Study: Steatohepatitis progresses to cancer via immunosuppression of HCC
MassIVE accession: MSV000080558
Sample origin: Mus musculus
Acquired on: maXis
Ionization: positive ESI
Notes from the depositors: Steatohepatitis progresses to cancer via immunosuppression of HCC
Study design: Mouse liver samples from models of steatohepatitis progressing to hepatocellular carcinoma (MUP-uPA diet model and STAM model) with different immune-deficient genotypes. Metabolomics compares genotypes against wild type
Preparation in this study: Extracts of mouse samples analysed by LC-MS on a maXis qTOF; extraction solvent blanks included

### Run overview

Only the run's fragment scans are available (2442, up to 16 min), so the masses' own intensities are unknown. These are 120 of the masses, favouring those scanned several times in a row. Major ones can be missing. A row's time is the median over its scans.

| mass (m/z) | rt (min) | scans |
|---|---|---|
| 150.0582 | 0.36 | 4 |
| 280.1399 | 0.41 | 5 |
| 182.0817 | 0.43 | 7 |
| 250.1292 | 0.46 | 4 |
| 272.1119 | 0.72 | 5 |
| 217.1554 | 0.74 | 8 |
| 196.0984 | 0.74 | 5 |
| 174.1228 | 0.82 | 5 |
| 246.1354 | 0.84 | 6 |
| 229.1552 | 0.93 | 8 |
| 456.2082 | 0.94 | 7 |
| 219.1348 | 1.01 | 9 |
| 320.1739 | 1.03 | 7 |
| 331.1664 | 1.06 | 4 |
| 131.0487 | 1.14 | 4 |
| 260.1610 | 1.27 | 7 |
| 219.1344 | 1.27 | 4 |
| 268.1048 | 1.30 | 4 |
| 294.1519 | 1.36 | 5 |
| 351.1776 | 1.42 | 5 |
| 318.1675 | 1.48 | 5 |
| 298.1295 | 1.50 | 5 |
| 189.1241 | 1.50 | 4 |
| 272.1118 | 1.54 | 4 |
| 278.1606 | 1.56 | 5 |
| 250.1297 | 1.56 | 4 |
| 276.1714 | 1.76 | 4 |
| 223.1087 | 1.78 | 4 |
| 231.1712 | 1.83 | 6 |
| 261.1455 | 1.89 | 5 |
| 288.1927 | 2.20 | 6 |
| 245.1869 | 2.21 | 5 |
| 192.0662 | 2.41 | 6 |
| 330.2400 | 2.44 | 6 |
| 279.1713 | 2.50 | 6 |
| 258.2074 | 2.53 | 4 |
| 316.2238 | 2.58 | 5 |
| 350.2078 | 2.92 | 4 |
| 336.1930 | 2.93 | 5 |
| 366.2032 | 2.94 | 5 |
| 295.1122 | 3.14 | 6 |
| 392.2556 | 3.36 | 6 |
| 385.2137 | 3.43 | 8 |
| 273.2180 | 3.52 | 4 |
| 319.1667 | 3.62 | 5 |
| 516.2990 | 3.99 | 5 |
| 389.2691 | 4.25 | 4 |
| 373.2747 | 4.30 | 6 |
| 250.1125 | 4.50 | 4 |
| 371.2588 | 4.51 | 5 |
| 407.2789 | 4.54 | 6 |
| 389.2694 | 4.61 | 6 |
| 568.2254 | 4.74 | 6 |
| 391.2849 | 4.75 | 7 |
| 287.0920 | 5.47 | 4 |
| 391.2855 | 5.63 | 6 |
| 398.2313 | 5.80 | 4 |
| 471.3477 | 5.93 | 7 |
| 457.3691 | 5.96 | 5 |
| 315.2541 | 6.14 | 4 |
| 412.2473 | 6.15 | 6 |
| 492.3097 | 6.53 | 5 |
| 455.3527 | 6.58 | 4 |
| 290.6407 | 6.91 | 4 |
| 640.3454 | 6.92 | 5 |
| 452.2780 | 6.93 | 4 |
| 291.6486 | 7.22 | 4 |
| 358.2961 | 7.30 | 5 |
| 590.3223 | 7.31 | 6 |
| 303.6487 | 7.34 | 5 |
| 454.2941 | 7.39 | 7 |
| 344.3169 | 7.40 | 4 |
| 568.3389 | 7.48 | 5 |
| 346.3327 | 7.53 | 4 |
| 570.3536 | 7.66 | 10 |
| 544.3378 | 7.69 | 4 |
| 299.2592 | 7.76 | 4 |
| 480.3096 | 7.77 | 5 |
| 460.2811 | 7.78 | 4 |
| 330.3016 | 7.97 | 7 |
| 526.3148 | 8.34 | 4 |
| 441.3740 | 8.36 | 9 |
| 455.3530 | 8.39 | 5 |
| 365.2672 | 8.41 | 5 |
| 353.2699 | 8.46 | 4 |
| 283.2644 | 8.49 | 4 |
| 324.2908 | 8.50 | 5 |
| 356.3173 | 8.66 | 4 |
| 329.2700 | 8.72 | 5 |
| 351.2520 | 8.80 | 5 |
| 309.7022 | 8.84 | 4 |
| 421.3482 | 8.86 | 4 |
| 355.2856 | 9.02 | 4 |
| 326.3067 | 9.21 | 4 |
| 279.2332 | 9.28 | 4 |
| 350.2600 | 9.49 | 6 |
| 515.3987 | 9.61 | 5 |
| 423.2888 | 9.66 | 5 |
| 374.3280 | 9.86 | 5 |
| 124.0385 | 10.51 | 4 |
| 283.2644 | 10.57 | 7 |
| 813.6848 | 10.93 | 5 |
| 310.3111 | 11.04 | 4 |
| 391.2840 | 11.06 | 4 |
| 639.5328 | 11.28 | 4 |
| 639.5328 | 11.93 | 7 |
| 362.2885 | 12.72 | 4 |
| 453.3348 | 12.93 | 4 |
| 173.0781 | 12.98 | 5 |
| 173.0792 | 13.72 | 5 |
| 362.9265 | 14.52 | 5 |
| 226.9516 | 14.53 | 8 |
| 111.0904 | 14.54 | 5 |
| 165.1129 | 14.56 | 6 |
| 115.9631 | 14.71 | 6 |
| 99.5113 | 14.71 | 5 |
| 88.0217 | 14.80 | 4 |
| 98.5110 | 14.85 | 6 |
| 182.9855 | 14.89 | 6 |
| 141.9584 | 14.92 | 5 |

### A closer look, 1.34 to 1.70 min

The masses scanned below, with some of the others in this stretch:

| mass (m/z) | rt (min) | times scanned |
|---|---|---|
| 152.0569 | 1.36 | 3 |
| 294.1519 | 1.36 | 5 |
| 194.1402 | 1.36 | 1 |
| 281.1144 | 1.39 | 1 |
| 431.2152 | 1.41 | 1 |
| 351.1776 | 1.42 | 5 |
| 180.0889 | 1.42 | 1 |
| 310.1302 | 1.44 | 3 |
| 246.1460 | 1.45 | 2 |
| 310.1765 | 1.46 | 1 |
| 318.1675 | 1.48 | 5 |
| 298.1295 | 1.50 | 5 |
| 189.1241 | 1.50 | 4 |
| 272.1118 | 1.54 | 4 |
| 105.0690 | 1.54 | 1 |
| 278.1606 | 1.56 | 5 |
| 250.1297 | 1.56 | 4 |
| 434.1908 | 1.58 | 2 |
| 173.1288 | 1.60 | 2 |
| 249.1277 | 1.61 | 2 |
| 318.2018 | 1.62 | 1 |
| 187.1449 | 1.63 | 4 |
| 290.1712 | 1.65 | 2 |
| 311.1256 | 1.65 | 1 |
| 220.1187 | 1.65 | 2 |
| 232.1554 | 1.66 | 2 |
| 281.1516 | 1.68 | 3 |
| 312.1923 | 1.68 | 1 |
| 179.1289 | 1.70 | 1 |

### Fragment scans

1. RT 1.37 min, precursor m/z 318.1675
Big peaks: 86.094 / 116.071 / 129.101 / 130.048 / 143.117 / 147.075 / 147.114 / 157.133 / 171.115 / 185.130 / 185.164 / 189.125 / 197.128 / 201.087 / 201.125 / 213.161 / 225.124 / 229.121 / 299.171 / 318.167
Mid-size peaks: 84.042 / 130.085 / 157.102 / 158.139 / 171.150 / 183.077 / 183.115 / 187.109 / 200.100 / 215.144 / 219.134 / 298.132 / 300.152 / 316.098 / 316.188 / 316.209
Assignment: Ion formula C13H24N3O6+; adduct and structure open. A better scan would help confirm this.

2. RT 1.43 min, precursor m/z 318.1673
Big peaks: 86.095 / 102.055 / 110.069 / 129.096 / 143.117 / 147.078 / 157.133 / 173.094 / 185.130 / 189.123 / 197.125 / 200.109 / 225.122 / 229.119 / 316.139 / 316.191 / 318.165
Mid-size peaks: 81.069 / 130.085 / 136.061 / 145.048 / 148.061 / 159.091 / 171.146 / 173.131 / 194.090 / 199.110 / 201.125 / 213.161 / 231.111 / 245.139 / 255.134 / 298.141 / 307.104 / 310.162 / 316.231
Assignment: Ion formula C13H24N3O6+; adduct and structure open. A better scan would help confirm this.

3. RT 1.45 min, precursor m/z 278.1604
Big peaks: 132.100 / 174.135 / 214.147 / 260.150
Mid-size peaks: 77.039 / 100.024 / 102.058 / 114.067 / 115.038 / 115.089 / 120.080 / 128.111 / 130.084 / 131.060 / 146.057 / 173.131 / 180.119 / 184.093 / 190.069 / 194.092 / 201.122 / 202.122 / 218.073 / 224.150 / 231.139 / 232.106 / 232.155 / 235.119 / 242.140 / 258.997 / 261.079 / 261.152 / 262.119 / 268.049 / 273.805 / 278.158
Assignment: Ion formula C12H24NO6+; adduct and structure open. A better scan would help confirm this.

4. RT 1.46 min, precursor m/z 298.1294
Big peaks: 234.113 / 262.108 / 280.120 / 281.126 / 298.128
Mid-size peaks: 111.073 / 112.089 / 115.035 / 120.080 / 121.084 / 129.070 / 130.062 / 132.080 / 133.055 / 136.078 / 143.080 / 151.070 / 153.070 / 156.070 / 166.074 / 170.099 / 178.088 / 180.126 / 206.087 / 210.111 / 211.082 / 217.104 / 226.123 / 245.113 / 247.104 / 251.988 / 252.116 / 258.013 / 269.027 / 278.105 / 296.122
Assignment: Best ion formula, uncertain: C14H20NO6+.

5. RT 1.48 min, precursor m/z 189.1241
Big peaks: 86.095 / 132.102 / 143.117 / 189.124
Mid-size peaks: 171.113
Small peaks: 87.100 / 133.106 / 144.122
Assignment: Ion formula C8H17N2O3+; adduct and structure open. Confidence 0.98. Class: Carboxylic acids and derivatives. A better scan would help confirm this.
Peak formulas, by exact mass: m/z 189.124 C8H17N2O3+ (precursor); m/z 171.113 C8H15N2O2+ (H2O lost); m/z 143.117 C7H15N2O+ (CH2O2 lost); m/z 132.102 C6H14NO2+ (C2H3NO lost)

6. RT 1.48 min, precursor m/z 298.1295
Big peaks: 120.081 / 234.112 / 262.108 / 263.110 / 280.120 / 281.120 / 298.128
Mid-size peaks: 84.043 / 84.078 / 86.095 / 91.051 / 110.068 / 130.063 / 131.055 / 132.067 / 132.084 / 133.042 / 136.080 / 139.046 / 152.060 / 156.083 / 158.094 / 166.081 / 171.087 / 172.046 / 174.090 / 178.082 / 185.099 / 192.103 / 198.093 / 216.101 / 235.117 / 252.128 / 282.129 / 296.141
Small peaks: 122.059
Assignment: Ion formula C14H20NO6+; adduct and structure open. A better scan would help confirm this.

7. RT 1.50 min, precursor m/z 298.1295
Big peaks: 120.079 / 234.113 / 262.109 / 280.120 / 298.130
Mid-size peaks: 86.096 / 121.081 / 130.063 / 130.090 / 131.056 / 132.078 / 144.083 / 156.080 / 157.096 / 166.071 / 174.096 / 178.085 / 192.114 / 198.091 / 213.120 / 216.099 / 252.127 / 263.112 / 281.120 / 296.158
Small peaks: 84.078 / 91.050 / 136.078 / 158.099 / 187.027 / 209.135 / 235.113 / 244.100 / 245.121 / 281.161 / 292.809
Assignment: Ion formula C14H20NO6+; adduct and structure open. A better scan would help confirm this.

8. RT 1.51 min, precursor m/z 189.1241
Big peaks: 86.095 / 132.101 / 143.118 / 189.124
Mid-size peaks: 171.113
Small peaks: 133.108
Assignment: Ion formula C8H17N2O3+; adduct and structure open. Confidence 1.00. Class: Carboxylic acids and derivatives.
Peak formulas, by exact mass: m/z 189.124 C8H17N2O3+ (precursor); m/z 171.113 C8H15N2O2+ (H2O lost); m/z 143.118 C7H15N2O+ (CH2O2 lost); m/z 132.101 C6H14NO2+ (C2H3NO lost)

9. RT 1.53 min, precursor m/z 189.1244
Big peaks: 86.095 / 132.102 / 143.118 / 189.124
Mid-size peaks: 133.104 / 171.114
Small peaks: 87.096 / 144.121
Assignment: Ion formula C8H17N2O3+; adduct and structure open. Confidence 1.00. Class: Carboxylic acids and derivatives.
Peak formulas, by exact mass: m/z 189.124 C8H17N2O3+ (precursor); m/z 143.118 C7H15N2O+ (CH2O2 lost); m/z 132.102 C6H14NO2+ (C2H3NO lost); m/z 86.095 C5H12N+

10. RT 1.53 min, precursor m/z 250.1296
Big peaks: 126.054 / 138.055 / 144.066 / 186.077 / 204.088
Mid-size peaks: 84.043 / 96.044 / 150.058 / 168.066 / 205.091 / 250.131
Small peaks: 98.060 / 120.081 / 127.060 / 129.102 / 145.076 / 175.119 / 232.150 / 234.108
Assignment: Ion formula C10H20NO6+; adduct and structure open. A better scan would help confirm this.

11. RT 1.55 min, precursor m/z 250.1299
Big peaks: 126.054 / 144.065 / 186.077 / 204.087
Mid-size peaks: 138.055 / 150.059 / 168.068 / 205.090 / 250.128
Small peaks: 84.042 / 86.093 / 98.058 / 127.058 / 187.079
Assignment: [M+H]+ of C10H19NO6; best candidate, uncertain: CCOC1OC(CO)C(O)C(O)C1NC(C)=O. Confidence 0.61.
Candidates for C10H19NO6 [M+H]+, with the chance of each: CCOC1OC(CO)C(O)C(O)C1NC(C)=O, p=0.61; other, p=0.39
Peak formulas, by exact mass: m/z 250.128 C10H20NO6+ (precursor); m/z 204.087 C8H14NO5+ (C2H6O lost); m/z 186.077 C8H12NO4+; m/z 144.065 C6H10NO3+; m/z 138.055 C7H8NO2+; m/z 126.054 C6H8NO2+

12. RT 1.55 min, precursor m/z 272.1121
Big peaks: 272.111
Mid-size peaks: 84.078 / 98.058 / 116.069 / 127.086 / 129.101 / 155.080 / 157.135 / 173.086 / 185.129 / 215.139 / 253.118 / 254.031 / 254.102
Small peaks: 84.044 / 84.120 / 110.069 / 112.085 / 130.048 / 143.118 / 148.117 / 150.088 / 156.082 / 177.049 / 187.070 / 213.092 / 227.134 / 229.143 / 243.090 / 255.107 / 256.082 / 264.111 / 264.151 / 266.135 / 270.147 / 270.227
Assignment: Appears at about the same time as scan 11, and the two masses fit one molecule, C10H19NO6, as [M+H]+ there and [M+Na]+ here. So this ion is probably C10H19NNaO6+.

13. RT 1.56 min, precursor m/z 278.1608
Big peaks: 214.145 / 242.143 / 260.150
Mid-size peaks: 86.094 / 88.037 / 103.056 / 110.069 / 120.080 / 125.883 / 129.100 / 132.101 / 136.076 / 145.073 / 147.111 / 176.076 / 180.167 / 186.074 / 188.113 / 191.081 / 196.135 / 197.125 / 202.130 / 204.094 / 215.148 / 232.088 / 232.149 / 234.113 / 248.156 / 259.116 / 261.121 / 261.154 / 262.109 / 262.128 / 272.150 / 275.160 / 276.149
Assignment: Ion C12H24NO6+, likely [M+H]+ of C12H23NO6; structure open. A better scan would help confirm this. Confidence 0.92.
Peak formulas, by exact mass: m/z 262.128 C11H20NO6+ (CH4 lost); m/z 260.150 C12H22NO5+ (H2O lost); m/z 214.145 C11H20NO3+ (CH2O2 + H2O lost); m/z 136.076 C8H10NO+; m/z 132.101 C6H14NO2+; m/z 120.080 C8H10N+

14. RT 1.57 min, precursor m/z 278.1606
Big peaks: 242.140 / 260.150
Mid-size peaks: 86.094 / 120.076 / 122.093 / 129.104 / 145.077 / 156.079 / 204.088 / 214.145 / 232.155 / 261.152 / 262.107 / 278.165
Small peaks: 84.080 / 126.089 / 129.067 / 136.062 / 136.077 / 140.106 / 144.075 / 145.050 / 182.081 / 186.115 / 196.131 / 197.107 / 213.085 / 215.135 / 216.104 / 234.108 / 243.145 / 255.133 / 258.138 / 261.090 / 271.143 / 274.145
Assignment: Ion C12H24NO6+, likely [M+H]+ of C12H23NO6; structure open. A better scan would help confirm this. Confidence 0.88.
Peak formulas, by exact mass: m/z 260.150 C12H22NO5+ (H2O lost); m/z 232.155 C11H22NO4+ (CH2O2 lost); m/z 145.050 C6H9O4+; m/z 140.106 C8H14NO+

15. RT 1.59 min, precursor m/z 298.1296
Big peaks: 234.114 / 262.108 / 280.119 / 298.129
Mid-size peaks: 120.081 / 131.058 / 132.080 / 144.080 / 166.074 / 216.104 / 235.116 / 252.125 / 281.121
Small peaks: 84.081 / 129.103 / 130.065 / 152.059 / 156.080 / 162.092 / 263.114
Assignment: Ion formula C14H20NO6+; adduct and structure open. A better scan would help confirm this.

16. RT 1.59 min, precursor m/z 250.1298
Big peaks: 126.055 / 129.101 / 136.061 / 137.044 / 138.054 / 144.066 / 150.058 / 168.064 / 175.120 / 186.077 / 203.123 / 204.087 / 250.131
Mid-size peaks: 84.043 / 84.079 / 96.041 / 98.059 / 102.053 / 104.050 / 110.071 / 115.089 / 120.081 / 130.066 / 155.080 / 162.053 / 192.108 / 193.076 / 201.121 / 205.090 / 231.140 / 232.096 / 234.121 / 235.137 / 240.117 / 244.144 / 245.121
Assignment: Ion C10H20NO6+, likely [M+H]+ of C10H19NO6; structure open. A better scan would help confirm this. Confidence 0.76.
Candidates for C10H19NO6 [M+H]+, with the chance of each: COC1OC(CO)C(O)C(OC)C1NC(C)=O, p=0.15; CCOC1OC(CO)C(O)C(O)C1NC(C)=O, p=0.09; other, p=0.76
Peak formulas, by exact mass: m/z 250.131 C10H20NO6+ (precursor); m/z 204.087 C8H14NO5+ (C2H6O lost); m/z 144.066 C6H10NO3+; m/z 138.054 C7H8NO2+; m/z 137.044 C4H9O5+; m/z 136.061 C4H10NO4+; m/z 126.055 C6H8NO2+; m/z 120.081 C8H10N+; m/z 104.050 C7H6N+; m/z 98.059 C5H8NO+; m/z 84.043 C4H6NO+

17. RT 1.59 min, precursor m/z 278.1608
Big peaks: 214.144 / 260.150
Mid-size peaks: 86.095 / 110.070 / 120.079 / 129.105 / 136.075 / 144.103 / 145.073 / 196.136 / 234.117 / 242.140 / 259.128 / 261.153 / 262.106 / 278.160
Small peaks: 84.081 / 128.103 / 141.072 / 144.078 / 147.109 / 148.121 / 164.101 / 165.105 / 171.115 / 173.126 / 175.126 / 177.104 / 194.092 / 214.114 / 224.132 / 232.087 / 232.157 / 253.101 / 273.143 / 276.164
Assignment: Ion C12H24NO6+, likely [M+H]+ of C12H23NO6; structure open. A better scan would help confirm this. Confidence 0.92.
Peak formulas, by exact mass: m/z 278.160 C12H24NO6+ (precursor); m/z 260.150 C12H22NO5+ (H2O lost); m/z 242.140 C12H20NO4+ (2 H2O lost); m/z 214.144 C11H20NO3+ (CH2O2 + H2O lost); m/z 136.075 C8H10NO+

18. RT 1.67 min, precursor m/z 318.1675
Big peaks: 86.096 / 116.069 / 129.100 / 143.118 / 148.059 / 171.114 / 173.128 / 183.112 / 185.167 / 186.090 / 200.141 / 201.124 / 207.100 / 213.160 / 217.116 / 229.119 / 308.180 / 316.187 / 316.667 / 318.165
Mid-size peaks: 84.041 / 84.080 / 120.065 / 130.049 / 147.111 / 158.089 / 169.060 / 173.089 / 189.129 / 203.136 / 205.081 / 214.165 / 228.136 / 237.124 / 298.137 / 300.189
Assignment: Ion C13H24N3O6+, likely [M+H]+ of C13H23N3O6; structure open. A better scan would help confirm this. Confidence 0.88.
Peak formulas, by exact mass: m/z 318.165 C13H24N3O6+ (precursor); m/z 237.124 C12H17N2O3+; m/z 229.119 C10H17N2O4+ (C3H7NO2 lost); m/z 213.160 C11H21N2O2+; m/z 207.100 C10H13N3O2+•; m/z 205.081 C7H13N2O5+; m/z 183.112 C9H15N2O2+; m/z 173.128 C8H17N2O2+; m/z 171.114 C8H15N2O2+; m/z 169.060 C7H9N2O3+; m/z 143.118 C7H15N2O+; m/z 130.049 C5H8NO3+; m/z 120.065 C4H10NO3+; m/z 116.069 C5H10NO2+; m/z 86.096 C5H12N+; m/z 84.080 C5H10N+

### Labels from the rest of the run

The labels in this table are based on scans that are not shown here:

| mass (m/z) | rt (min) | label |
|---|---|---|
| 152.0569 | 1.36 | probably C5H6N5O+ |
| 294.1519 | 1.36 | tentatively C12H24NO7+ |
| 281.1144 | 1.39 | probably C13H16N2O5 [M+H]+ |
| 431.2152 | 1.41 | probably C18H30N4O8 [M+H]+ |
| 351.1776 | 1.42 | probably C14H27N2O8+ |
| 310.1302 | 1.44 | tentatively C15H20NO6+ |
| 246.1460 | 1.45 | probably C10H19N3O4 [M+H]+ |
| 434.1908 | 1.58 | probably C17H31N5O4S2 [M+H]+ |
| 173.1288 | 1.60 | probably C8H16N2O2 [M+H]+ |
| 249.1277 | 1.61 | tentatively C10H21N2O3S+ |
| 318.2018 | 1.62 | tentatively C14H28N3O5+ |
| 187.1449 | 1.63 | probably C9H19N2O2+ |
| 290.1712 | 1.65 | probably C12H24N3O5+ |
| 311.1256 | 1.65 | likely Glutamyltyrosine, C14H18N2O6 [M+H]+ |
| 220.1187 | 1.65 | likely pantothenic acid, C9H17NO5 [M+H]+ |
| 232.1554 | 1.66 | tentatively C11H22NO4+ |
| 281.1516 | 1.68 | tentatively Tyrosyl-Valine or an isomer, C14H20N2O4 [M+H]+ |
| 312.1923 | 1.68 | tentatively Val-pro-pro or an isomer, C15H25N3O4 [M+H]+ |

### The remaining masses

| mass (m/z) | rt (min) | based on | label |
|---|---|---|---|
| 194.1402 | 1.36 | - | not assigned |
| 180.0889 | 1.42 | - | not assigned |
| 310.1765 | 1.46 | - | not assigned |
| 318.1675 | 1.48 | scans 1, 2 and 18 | probably C13H23N3O6 [M+H]+ |
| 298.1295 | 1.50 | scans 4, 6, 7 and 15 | tentatively C14H20NO6+ |
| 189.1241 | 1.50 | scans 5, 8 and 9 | probably C8H17N2O3+ |
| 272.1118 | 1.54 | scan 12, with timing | probably [M+Na]+ of the molecule that gives 250.1297 (tentatively CCOC1OC(CO)C(O)C(O)C1NC(C)=O) |
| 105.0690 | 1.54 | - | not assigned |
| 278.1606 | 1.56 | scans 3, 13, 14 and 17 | probably C12H23NO6 [M+H]+ |
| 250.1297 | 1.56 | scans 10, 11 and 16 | tentatively CCOC1OC(CO)C(O)C(O)C1NC(C)=O, C10H19NO6 [M+H]+ |
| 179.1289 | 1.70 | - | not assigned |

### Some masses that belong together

- At 1.56 min, 2 masses probably come from one molecule, tentatively CCOC1OC(CO)C(O)C(O)C1NC(C)=O (C10H19NO6): 250.1297 [M+H]+ and 272.1118 [M+Na]+.